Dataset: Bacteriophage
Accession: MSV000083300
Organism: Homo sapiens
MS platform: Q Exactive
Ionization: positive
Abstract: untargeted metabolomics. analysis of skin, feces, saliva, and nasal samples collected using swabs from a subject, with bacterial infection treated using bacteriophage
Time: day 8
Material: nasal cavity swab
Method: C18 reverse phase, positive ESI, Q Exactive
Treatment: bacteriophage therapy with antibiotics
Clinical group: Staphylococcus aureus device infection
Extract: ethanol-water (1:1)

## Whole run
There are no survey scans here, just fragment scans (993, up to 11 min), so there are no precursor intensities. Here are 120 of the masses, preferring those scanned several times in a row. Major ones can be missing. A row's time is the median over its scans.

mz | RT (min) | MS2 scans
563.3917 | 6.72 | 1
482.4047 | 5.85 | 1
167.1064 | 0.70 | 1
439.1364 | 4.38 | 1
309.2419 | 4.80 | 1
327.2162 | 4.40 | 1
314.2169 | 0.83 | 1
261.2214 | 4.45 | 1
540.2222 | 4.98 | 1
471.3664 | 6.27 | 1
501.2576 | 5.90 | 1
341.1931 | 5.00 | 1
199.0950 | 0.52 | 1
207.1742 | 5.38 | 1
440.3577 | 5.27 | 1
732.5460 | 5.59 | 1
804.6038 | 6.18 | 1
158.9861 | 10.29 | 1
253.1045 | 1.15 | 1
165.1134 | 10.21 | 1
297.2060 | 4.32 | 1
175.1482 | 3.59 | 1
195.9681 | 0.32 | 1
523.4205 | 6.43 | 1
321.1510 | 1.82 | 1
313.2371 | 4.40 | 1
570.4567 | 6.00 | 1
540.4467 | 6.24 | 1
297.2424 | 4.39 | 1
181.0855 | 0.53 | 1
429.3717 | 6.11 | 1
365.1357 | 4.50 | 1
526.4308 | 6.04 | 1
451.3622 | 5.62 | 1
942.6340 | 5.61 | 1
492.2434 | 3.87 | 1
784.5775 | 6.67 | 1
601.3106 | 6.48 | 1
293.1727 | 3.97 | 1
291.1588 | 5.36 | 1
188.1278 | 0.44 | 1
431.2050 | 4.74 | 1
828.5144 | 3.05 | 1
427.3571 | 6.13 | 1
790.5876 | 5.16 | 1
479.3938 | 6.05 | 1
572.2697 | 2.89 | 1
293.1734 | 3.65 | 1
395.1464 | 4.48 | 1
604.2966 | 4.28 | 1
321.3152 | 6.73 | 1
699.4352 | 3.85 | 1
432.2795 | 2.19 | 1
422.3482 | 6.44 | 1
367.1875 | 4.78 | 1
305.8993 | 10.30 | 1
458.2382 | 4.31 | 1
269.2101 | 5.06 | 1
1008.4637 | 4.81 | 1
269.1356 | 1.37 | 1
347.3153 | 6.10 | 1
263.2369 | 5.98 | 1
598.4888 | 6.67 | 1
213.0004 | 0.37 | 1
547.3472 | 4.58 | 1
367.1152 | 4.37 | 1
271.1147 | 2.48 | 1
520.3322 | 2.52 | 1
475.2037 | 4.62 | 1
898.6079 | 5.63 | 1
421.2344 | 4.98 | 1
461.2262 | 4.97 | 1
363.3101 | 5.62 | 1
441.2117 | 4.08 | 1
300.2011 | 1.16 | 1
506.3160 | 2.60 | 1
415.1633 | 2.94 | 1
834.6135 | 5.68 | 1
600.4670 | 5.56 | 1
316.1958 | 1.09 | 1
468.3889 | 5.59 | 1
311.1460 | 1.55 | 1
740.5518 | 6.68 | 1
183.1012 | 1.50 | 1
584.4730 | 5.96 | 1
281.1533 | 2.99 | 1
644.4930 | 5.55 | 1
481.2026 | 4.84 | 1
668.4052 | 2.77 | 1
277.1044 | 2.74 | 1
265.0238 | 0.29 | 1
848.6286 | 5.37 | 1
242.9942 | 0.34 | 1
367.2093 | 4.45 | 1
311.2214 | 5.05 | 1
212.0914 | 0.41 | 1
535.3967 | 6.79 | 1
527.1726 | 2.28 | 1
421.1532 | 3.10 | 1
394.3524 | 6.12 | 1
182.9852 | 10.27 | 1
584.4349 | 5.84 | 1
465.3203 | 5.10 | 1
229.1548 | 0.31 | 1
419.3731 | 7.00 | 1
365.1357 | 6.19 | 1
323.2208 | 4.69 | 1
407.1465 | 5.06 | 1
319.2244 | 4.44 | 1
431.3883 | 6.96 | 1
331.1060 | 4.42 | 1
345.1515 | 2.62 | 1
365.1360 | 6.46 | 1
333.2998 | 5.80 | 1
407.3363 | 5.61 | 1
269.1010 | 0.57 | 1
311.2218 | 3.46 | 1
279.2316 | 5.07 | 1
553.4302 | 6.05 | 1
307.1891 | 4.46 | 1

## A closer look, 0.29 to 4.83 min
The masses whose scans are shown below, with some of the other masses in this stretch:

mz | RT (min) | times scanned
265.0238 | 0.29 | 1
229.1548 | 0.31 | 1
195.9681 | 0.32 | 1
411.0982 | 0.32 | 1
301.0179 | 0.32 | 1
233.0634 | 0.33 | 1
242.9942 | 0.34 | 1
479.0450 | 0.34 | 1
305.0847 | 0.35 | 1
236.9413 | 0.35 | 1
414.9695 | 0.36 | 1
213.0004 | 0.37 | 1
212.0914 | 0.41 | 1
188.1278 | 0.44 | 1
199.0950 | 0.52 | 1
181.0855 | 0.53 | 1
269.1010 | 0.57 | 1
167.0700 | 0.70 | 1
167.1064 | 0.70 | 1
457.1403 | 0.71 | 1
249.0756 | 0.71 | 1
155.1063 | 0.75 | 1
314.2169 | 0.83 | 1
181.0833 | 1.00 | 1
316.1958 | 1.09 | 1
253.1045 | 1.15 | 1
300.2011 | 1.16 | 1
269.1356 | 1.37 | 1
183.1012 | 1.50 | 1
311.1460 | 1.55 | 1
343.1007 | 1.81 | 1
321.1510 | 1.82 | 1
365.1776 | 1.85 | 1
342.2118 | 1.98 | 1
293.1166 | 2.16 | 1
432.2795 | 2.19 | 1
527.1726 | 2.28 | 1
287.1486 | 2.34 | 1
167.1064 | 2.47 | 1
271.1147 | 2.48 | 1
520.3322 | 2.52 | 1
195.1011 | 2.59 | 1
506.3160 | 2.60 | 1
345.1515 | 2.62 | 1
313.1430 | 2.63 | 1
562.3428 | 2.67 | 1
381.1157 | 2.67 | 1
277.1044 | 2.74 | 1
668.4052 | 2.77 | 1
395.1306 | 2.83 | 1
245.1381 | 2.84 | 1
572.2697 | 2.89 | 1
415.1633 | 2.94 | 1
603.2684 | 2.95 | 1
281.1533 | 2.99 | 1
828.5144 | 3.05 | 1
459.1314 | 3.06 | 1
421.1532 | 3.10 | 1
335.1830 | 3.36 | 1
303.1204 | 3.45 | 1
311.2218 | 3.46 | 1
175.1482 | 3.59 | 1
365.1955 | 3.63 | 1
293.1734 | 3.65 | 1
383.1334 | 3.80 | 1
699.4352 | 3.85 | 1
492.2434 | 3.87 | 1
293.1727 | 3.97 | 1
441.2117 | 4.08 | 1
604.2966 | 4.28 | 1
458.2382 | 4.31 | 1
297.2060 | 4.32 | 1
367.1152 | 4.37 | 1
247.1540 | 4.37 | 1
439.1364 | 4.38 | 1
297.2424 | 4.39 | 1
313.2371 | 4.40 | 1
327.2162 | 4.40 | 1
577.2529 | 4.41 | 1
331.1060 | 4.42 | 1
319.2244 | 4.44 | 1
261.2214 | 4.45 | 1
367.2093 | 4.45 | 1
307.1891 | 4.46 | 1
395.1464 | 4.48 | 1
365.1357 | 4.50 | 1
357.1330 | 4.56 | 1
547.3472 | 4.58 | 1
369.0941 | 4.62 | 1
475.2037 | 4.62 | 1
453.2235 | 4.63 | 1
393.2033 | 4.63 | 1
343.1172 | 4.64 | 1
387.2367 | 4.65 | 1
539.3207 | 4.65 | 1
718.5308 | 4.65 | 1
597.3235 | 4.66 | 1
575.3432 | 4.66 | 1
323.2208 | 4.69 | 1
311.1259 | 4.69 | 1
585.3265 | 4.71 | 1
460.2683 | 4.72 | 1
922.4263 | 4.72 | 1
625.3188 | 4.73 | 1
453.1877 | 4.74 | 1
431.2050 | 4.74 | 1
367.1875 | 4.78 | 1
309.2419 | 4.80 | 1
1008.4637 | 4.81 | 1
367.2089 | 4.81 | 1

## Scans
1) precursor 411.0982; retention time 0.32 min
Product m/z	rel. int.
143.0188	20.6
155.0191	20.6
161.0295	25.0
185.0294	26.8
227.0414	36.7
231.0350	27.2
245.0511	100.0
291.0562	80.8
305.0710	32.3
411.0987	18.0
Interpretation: Precursor loses C6H12O6 to 231.0350. No confident formula. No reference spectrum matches.

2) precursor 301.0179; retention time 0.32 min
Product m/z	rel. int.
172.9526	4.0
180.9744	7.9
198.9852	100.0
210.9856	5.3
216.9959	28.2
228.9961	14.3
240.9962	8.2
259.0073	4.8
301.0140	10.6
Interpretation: Tentative formulas, best first: C7H10KN4O7+, score 0.08. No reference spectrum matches.

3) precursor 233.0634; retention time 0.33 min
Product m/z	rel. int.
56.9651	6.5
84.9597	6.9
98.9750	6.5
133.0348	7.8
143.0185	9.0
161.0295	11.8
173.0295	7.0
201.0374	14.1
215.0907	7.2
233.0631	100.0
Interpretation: Likely formula C7H14O7 ([M+Na]+, ion C7H14NaO7+).

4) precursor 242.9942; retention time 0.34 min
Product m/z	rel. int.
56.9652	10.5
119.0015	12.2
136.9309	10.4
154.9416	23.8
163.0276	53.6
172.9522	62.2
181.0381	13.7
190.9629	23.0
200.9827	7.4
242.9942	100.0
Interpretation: Probably not a sample metabolite as such: calcium adduct ion, CaC5H12O6Cl+.

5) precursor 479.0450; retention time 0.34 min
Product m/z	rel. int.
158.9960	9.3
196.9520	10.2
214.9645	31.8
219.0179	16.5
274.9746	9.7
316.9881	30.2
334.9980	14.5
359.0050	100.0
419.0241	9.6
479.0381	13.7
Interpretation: Reads as inorganic or metal-containing ion. A better scan would help confirm this.

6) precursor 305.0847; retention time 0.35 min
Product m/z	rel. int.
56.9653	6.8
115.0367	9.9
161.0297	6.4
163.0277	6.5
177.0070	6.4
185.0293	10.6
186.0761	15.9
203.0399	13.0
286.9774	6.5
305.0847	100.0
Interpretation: Tentative composition C10H18NaO9+. A better scan would help confirm this.

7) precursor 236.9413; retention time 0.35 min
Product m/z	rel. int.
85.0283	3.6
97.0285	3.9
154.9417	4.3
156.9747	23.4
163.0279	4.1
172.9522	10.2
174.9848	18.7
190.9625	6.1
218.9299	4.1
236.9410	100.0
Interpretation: Precursor loses H2O to 218.9299, HPO3 to 156.9747. No confident formula. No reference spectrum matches.

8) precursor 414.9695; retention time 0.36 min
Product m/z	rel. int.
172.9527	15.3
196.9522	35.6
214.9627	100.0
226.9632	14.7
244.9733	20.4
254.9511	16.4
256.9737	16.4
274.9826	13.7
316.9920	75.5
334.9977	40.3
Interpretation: Reads as inorganic or metal-containing ion.

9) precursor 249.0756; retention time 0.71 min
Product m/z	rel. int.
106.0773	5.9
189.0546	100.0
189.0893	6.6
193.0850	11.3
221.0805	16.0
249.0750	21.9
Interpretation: Tentative composition C13H13O5+.
Peaks:
- m/z 249.0750 precursor
- m/z 221.0805 C12H13O4+ loss of CO
- m/z 193.0850 C11H13O3+ loss of C2O2
- m/z 189.0546 C11H9O3+ loss of C2H4O2

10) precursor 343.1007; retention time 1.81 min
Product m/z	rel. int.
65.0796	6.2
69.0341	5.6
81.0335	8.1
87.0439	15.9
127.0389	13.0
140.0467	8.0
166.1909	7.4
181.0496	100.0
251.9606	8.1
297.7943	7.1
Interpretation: Ion formula C15H19O9+; adduct and structure open.
Peaks:
- m/z 181.0496 C9H9O4+
- m/z 127.0389 C6H7O3+
- m/z 87.0439 C4H7O2+
- m/z 81.0335 C5H5O+
- m/z 69.0341 C4H5O+

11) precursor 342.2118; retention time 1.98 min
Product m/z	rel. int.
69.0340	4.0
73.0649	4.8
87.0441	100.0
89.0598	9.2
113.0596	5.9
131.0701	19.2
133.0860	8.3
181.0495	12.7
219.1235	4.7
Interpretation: Likely formula C14H28O8 ([M+NH4]+, ion C14H32NO8+).
Peaks:
- m/z 181.0495 C9H9O4+
- m/z 133.0860 C6H13O3+
- m/z 131.0701 C6H11O3+
- m/z 113.0596 C6H9O2+
- m/z 89.0598 C4H9O2+
- m/z 87.0441 C4H7O2+
- m/z 73.0649 C4H9O+
- m/z 69.0340 C4H5O+
Possible structures for C14H28O8 [M+NH4]+ (probability):
- formylmethyl hexaethylene glycol, O=CCOCCOCCOCCOCCOCCOCCO, p=34%
- O=C(O)CCCOCCOCCOCCOCCOCCO (in silico), p=5%
- none of these, p=61%

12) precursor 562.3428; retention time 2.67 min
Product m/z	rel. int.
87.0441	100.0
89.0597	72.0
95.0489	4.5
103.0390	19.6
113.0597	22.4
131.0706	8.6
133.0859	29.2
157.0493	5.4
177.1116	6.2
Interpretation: Likely formula C24H48O13 ([M+NH4]+, ion C24H52NO13+).
Peaks:
- m/z 177.1116 C8H17O4+
- m/z 157.0493 C7H9O4+
- m/z 133.0859 C6H13O3+
- m/z 131.0706 C6H11O3+
- m/z 113.0597 C6H9O2+
- m/z 103.0390 C4H7O3+
- m/z 95.0489 C6H7O+
- m/z 89.0597 C4H9O2+
- m/z 87.0441 C4H7O2+
Possible structures for C24H48O13 [M+NH4]+ (probability):
- CC(=O)OCCOCCOCCOCCOCCOCCOCCOCCOCCOCCOCCO (in silico), p=22%
- none of these, p=78%

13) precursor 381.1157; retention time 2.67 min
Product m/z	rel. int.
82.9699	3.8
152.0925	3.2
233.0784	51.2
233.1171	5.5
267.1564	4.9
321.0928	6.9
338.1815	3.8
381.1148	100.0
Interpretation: Tentative composition C16H22NaO9+.
Peaks:
- m/z 381.1148 precursor
- m/z 233.1171 C14H17O3+
- m/z 233.0784 C11H14NaO4+
Possible structures for C16H22O9 [M+Na]+ (probability):
- CC(=O)OCC1OC(CC=O)C(CC=O)C(OC(C)=O)C1OC(C)=O, p=14%
- none of these, p=86%

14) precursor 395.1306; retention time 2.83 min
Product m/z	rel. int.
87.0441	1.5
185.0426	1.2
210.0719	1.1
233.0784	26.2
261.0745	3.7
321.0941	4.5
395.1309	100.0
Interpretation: Likely formula C17H24O9 ([M+Na]+, ion C17H24NaO9+).
Peaks:
- m/z 395.1309 precursor
- m/z 321.0941 C14H18NaO7+ loss of C3H6O2
- m/z 233.0784 C11H14NaO4+
- m/z 185.0426 C6H10NaO5+
- m/z 87.0441 C4H7O2+

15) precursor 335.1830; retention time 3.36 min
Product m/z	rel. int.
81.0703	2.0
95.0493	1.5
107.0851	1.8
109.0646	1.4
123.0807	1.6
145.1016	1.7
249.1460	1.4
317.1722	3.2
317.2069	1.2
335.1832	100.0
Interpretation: Likely formula C17H28O5 ([M+Na]+, ion C17H28NaO5+).
Peaks:
- m/z 335.1832 precursor
- m/z 317.1722 C17H26NaO4+ loss of H2O
- m/z 249.1460 C13H22NaO3+ loss of C4H6O2
- m/z 145.1016 C11H13+
- m/z 123.0807 C8H11O+
- m/z 109.0646 C7H9O+
- m/z 107.0851 C8H11+
- m/z 95.0493 C6H7O+
- m/z 81.0703 C6H9+
Possible structures for C17H28O5 [M+Na]+ (probability):
- Neomethynolide, CC1CC(C)C(O)C(C)C(=O)OC(C(C)O)C(C)C=CC1=O, p=17%
- Methynolide, CCC1OC(=O)C(C)C(O)C(C)CC(C)C(=O)C=CC1(C)O, p=5%
- CC1=CCCC(C)(O)C(C)OC(=O)C=CC(C)(O)CCC1O (in silico), p=5%
- CC1CCC(O)C2(C)OC2C=CC(C)(O)CCC(=O)OC1C (in silico), p=3%
- CC1CCC2OC2(C)C(O)CCC(C)(O)C=CC(=O)OC1C (in silico), p=3%
- none of these, p=67%

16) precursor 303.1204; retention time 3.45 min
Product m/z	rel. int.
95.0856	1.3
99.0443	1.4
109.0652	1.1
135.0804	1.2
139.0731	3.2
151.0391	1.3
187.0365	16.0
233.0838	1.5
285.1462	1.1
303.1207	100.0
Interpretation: Likely formula C15H20O5 ([M+Na]+, ion C15H20NaO5+).
Peaks:
- m/z 303.1207 precursor
- m/z 187.0365 C9H8NaO3+
- m/z 151.0391 C8H7O3+
- m/z 139.0731 C6H12NaO2+
- m/z 135.0804 C9H11O+
- m/z 109.0652 C7H9O+
- m/z 99.0443 C5H7O2+
- m/z 95.0856 C7H11+
Possible structures for C15H20O5 [M+Na]+ (probability):
- CC(C)(O)CC(=O)CC(C)(O)c1ccc(C(=O)O)cc1, p=14%
- none of these, p=86%

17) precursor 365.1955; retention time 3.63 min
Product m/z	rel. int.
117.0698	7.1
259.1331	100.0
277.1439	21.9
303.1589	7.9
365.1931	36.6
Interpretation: Ion formula C20H29O6+; adduct and structure open.
Peaks:
- m/z 365.1931 precursor
- m/z 303.1589 C18H23O4+ loss of C2H6O2
- m/z 277.1439 C16H21O4+ loss of C4H8O2
- m/z 259.1331 C16H19O3+
- m/z 117.0698 C9H9+

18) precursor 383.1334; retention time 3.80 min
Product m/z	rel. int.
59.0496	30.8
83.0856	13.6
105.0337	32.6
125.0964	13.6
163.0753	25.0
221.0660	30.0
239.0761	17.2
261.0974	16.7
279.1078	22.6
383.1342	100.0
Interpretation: Tentative formulas, best first: C18H23O9+, score 0.89. The first would be C18H22O9 as [M+H]+. Assuming C18H23O9+: fragments: 279.1078 C11H19O8+, 261.0974 C11H17O7+, 239.0761 C8H15O8+, 221.0660 C8H13O7+, 163.0753 C10H11O2+, 125.0964 C8H13O+, 105.0337 C7H5O+, 83.0856 C6H11+, 59.0496 C3H7O+. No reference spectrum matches.

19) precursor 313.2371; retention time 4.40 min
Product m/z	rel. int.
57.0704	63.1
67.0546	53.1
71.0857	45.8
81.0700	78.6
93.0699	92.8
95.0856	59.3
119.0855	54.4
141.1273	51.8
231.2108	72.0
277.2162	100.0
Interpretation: Level 3: related to the [M+H-H2O]+ ion of 8-hydroxy-8-(3-octyloxiran-2-yl)octanoic acid, CCCCCCCCC1OC1C(O)CCCCCCC(=O)O, with +O (+15.9949 Da). That gives C18H33O4+. The formula is firmer than the structure.
Peaks:
- m/z 277.2162 C18H29O2+ loss of 2 H2O
- m/z 141.1273 C9H17O+
- m/z 119.0855 C9H11+
- m/z 95.0856 C7H11+
- m/z 93.0699 C7H9+
- m/z 81.0700 C6H9+
- m/z 71.0857 C5H11+
- m/z 67.0546 C5H7+
- m/z 57.0704 C4H9+

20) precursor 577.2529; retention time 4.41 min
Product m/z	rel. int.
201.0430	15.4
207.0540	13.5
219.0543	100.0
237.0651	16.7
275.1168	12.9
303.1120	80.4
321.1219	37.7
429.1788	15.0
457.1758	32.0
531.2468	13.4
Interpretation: Precursor loses CH2O2 to 531.2468. Tentative formulas, best first: C32H37N2O8+, score 0.27. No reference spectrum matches.

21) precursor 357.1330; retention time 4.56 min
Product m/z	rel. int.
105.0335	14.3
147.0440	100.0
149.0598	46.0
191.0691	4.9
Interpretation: Likely formula C20H20O6 ([M+H]+, ion C20H21O6+).
Peaks:
- m/z 149.0598 C9H9O2+
- m/z 147.0440 C9H7O2+
- m/z 105.0335 C7H5O+

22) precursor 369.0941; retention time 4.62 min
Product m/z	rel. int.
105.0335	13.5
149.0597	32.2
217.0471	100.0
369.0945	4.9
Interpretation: Tentative formulas, best first: C18H18NaO7+, score 0.68. The first would be C18H18O7 as [M+Na]+. Assuming C18H18NaO7+: assigned ions: 217.0471 C10H10NaO4+, 149.0597 C9H9O2+, 105.0335 C7H5O+. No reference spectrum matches.

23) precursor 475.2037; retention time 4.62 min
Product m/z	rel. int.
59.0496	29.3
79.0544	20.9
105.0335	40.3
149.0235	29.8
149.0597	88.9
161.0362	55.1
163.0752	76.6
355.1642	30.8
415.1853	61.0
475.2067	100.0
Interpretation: Fragments with one fitting formula: 79.0544 C6H7+, 59.0496 C3H7O+. No confident formula. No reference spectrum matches.

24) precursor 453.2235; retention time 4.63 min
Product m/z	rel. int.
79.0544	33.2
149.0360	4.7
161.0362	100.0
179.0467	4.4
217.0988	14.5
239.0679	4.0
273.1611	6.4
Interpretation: Fragments with one fitting formula: 79.0544 C6H7+. Tentative formulas, best first: C20H38O9P+, score 0.36. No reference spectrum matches.

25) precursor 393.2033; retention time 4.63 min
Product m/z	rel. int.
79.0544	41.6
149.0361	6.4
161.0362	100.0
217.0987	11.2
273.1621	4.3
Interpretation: Fragments with one fitting formula: 79.0544 C6H7+. Tentative formulas, best first: C18H34O7P+, score 0.35. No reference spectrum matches.

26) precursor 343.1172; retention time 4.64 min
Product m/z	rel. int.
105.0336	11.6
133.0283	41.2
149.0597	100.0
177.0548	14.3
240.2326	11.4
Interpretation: Likely formula C19H18O6 ([M+H]+, ion C19H19O6+). Likely class: Benzene and substituted derivatives.
Peaks:
- m/z 177.0548 C10H9O3+
- m/z 149.0597 C9H9O2+
- m/z 133.0283 C8H5O2+
- m/z 105.0336 C7H5O+

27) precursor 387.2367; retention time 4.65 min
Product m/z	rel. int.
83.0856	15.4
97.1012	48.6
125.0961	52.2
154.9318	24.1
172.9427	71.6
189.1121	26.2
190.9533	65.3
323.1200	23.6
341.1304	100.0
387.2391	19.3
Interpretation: Ion formula C20H35O7+; adduct and structure open. A better scan would help confirm this. Some main peaks are unassigned, so the spectrum may be mixed.

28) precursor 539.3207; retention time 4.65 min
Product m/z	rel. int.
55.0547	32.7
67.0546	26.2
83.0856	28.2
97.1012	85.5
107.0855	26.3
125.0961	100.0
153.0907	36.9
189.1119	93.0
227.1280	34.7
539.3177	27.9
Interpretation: Tentative composition C29H47O9+. Another ion of the same compound would help confirm this.
Peaks:
- m/z 539.3177 precursor
- m/z 227.1280 C12H19O4+
- m/z 189.1119 C9H17O4+
- m/z 153.0907 C9H13O2+
- m/z 125.0961 C8H13O+
- m/z 107.0855 C8H11+
- m/z 97.1012 C7H13+
- m/z 83.0856 C6H11+
- m/z 67.0546 C5H7+
- m/z 55.0547 C4H7+

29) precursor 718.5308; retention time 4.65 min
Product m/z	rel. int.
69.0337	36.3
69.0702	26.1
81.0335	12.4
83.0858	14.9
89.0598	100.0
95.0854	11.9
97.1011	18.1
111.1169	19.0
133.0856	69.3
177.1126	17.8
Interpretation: Tentatively CCCCCCCCCCCOCCOCCOCCOCCOCCOCCOCCOCCOCCOCCOCCOCCO or a related isomer (C35H72O13, [M+NH4]+).
Peaks:
- m/z 177.1126 C8H17O4+
- m/z 133.0856 C6H13O3+
- m/z 111.1169 C8H15+
- m/z 97.1011 C7H13+
- m/z 95.0854 C7H11+
- m/z 89.0598 C4H9O2+
- m/z 83.0858 C6H11+
- m/z 81.0335 C5H5O+
- m/z 69.0702 C5H9+
- m/z 69.0337 C4H5O+
Possible structures for C35H72O13 [M+NH4]+ (probability):
- CCCCCCCCCCCOCCOCCOCCOCCOCCOCCOCCOCCOCCOCCOCCOCCO, p=24%
- none of these, p=76%

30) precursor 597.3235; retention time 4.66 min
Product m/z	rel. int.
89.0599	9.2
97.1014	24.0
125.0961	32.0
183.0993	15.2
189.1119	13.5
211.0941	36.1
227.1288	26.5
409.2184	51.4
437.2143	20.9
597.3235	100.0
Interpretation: Tentative composition C29H50NaO11+.
Peaks:
- m/z 597.3235 precursor
- m/z 437.2143 C21H34NaO8+
- m/z 409.2184 C20H34NaO7+
- m/z 227.1288 C12H19O4+
- m/z 211.0941 C9H16NaO4+
- m/z 189.1119 C9H17O4+
- m/z 183.0993 C8H16NaO3+
- m/z 125.0961 C8H13O+
- m/z 97.1014 C7H13+
- m/z 89.0599 C4H9O2+

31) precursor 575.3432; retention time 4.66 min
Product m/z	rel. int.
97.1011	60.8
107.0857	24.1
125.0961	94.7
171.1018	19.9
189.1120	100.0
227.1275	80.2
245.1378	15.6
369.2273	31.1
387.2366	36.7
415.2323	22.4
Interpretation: Tentative composition C29H51O11+.
Peaks:
- m/z 415.2323 C21H35O8+
- m/z 387.2366 C20H35O7+
- m/z 369.2273 C20H33O6+
- m/z 245.1378 C12H21O5+
- m/z 227.1275 C12H19O4+
- m/z 189.1120 C9H17O4+
- m/z 171.1018 C9H15O3+
- m/z 125.0961 C8H13O+
- m/z 107.0857 C8H11+
- m/z 97.1011 C7H13+

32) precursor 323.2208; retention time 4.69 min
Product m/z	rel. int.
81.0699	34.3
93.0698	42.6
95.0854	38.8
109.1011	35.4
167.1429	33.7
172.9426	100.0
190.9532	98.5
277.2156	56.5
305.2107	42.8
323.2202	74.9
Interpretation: Tentative composition C19H31O4+. Another ion of the same compound would help confirm this.
Peaks:
- m/z 323.2202 precursor
- m/z 305.2107 C19H29O3+ loss of H2O
- m/z 277.2156 C18H29O2+ loss of CH2O2
- m/z 167.1429 C11H19O+
- m/z 109.1011 C8H13+
- m/z 95.0854 C7H11+
- m/z 93.0698 C7H9+
- m/z 81.0699 C6H9+

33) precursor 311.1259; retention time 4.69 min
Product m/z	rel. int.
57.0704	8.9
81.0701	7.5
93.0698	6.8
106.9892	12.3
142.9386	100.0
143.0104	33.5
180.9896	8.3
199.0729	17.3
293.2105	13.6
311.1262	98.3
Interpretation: Fragments with one fitting formula: 93.0698 C7H9+, 81.0701 C6H9+, 57.0704 C4H9+. No confident formula. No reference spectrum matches.

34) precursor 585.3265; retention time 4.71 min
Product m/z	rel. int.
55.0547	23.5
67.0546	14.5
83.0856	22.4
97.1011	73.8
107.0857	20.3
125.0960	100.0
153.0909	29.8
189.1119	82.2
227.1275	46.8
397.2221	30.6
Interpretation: Tentative composition C30H49O11+.
Peaks:
- m/z 397.2221 C21H33O7+
- m/z 227.1275 C12H19O4+
- m/z 189.1119 C9H17O4+
- m/z 153.0909 C9H13O2+
- m/z 125.0960 C8H13O+
- m/z 107.0857 C8H11+
- m/z 97.1011 C7H13+
- m/z 83.0856 C6H11+
- m/z 67.0546 C5H7+
- m/z 55.0547 C4H7+

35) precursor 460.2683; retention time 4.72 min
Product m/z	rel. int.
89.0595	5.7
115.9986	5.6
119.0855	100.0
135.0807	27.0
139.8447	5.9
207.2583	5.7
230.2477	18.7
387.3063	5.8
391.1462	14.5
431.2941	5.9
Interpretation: Fragments with one fitting formula: 135.0807 C9H11O+, 119.0855 C9H11+, 89.0595 C4H9O2+. Tentative formulas, best first: C26H38NO6+, score 0.45. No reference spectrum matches.

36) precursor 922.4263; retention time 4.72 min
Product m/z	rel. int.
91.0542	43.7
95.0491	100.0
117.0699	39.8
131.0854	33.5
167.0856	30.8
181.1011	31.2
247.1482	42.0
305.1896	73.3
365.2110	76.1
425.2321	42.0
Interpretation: Fragments with one fitting formula: 131.0854 C10H11+, 117.0699 C9H9+, 95.0491 C6H7O+, 91.0542 C7H7+. Commonly read as 91.0542 (benzyl or tropylium), though other structures fit. No confident formula. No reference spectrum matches.

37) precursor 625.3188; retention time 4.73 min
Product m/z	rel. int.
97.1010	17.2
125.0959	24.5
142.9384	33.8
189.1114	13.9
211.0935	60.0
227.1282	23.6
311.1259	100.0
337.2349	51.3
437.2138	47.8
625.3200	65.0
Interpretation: Tentative composition C30H50NaO12+.
Peaks:
- m/z 625.3200 precursor
- m/z 437.2138 C21H34NaO8+
- m/z 337.2349 C18H34NaO4+
- m/z 227.1282 C12H19O4+
- m/z 211.0935 C9H16NaO4+
- m/z 189.1114 C9H17O4+
- m/z 125.0959 C8H13O+
- m/z 97.1010 C7H13+

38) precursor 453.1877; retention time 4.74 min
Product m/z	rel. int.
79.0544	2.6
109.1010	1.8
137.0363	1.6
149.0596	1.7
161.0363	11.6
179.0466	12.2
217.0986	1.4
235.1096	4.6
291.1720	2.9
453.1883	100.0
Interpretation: Likely formula C24H30O7 ([M+Na]+, ion C24H30NaO7+). Another ion of the same compound would help confirm this.
Peaks:
- m/z 453.1883 precursor
- m/z 291.1720 C19H24NaO+
- m/z 235.1096 C15H16NaO+
- m/z 179.0466 C11H8NaO+
- m/z 149.0596 C9H9O2+
- m/z 109.1010 C8H13+
- m/z 79.0544 C6H7+

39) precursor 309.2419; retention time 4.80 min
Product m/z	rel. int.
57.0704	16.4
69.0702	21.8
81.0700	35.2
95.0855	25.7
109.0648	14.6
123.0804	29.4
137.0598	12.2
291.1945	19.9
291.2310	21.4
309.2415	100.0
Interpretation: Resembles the [M+H]+ spectrum of FA 18:3;O (m/z 295.2268); the precursor differs by +CH2. Formula C19H32O3, [M+H]+. The scaffold is a hypothesis.
Peaks:
- m/z 309.2415 precursor
- m/z 291.2310 C19H31O2+ loss of H2O
- m/z 123.0804 C8H11O+
- m/z 109.0648 C7H9O+
- m/z 95.0855 C7H11+
- m/z 81.0700 C6H9+
- m/z 69.0702 C5H9+
- m/z 57.0704 C4H9+

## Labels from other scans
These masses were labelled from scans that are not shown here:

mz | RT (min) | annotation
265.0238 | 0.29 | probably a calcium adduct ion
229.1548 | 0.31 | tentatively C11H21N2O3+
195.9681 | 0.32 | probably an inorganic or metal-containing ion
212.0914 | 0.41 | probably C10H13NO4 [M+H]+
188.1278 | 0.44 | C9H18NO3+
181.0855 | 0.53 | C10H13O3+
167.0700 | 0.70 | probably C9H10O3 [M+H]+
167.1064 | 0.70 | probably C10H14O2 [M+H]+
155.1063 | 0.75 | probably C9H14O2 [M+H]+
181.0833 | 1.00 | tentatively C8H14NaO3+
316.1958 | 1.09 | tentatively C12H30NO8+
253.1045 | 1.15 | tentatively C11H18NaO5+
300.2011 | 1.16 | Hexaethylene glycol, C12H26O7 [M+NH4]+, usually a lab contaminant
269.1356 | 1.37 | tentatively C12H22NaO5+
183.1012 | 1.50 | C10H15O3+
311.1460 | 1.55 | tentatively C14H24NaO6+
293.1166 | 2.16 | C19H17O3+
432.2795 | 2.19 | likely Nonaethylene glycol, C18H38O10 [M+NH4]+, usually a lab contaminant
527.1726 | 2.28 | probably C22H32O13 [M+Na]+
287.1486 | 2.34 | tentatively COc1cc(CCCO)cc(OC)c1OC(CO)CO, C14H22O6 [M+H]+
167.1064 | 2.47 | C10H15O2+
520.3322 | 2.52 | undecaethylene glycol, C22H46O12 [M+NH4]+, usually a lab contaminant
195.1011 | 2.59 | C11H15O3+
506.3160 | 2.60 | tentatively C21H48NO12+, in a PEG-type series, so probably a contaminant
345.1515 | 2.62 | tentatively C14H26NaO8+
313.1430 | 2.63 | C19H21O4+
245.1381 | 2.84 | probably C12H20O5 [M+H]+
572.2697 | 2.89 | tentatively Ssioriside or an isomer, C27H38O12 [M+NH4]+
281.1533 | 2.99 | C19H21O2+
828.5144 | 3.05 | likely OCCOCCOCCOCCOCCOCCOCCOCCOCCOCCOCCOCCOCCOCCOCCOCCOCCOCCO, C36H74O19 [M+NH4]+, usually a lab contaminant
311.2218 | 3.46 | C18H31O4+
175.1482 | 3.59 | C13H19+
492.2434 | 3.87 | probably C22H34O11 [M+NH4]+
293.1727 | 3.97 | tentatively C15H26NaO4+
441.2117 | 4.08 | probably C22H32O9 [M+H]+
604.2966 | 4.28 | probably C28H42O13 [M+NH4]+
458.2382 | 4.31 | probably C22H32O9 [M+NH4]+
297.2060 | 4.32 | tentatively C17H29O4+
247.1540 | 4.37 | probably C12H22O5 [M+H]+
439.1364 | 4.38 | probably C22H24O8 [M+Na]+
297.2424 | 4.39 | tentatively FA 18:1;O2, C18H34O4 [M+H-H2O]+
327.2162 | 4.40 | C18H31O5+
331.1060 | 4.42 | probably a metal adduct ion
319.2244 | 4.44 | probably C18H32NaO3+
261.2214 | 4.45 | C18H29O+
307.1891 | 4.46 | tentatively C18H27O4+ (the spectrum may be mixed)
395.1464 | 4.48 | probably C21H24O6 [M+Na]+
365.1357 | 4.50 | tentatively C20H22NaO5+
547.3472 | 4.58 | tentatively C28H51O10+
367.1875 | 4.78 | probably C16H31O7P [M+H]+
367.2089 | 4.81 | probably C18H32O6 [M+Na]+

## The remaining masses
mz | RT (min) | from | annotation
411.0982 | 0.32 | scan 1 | unknown
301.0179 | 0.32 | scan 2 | unknown
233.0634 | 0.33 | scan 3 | probably C7H14O7 [M+Na]+
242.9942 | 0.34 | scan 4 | probably a calcium adduct ion
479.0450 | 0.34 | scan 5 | probably an inorganic or metal-containing ion
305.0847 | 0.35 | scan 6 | tentatively C10H18NaO9+
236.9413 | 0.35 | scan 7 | unknown
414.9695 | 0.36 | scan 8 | probably an inorganic or metal-containing ion
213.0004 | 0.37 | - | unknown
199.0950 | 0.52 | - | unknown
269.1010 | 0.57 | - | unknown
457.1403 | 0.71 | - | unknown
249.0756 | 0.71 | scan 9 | tentatively C13H13O5+
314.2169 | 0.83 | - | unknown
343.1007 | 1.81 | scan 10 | C15H19O9+
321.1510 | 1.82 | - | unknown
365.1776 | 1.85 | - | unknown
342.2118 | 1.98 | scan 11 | probably C14H28O8 [M+NH4]+
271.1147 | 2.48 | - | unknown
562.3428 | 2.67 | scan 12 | probably C24H48O13 [M+NH4]+
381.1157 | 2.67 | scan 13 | tentatively C16H22NaO9+
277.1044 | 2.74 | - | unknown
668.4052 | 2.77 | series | probably an ethoxylated polymer, one of a series with steps of C2H4O
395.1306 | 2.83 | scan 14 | probably C17H24O9 [M+Na]+
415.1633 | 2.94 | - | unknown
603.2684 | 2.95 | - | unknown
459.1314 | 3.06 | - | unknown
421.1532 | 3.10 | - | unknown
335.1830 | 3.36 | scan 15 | probably C17H28O5 [M+Na]+
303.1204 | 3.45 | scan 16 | probably C15H20O5 [M+Na]+
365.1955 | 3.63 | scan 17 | C20H29O6+
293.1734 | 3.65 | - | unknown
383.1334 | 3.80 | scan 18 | unknown
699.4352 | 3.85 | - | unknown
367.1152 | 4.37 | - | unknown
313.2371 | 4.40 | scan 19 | C18H33O4+
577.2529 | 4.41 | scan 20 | unknown
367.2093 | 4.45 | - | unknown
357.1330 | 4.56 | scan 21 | probably C20H20O6 [M+H]+
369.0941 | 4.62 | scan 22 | unknown
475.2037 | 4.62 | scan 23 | unknown
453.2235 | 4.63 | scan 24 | unknown
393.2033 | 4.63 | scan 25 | unknown
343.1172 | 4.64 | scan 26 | probably C19H18O6 [M+H]+
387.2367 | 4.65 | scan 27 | probably C20H35O7+ (the spectrum may be mixed)
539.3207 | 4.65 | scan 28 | tentatively C29H47O9+
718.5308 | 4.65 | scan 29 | tentatively CCCCCCCCCCCOCCOCCOCCOCCOCCOCCOCCOCCOCCOCCOCCOCCO or an isomer, C35H72O13 [M+NH4]+, usually a lab contaminant
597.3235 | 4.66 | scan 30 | tentatively C29H50NaO11+
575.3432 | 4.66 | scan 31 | tentatively C29H51O11+
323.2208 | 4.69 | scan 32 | tentatively C19H31O4+
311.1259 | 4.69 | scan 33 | unknown
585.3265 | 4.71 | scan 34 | tentatively C30H49O11+
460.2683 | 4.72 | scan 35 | unknown
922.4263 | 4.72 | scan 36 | unknown
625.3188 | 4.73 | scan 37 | tentatively C30H50NaO12+
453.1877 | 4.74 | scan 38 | probably C24H30O7 [M+Na]+
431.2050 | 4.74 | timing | probably [M+H]+ of the molecule that gives 453.1877 (C24H30O7)
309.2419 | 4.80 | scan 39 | probably C19H32O3 [M+H]+
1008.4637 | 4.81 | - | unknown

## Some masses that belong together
- At 4.74 min, 2 masses probably come from one molecule, C24H30O7: 453.1877 [M+Na]+ and 431.2050 [M+H]+.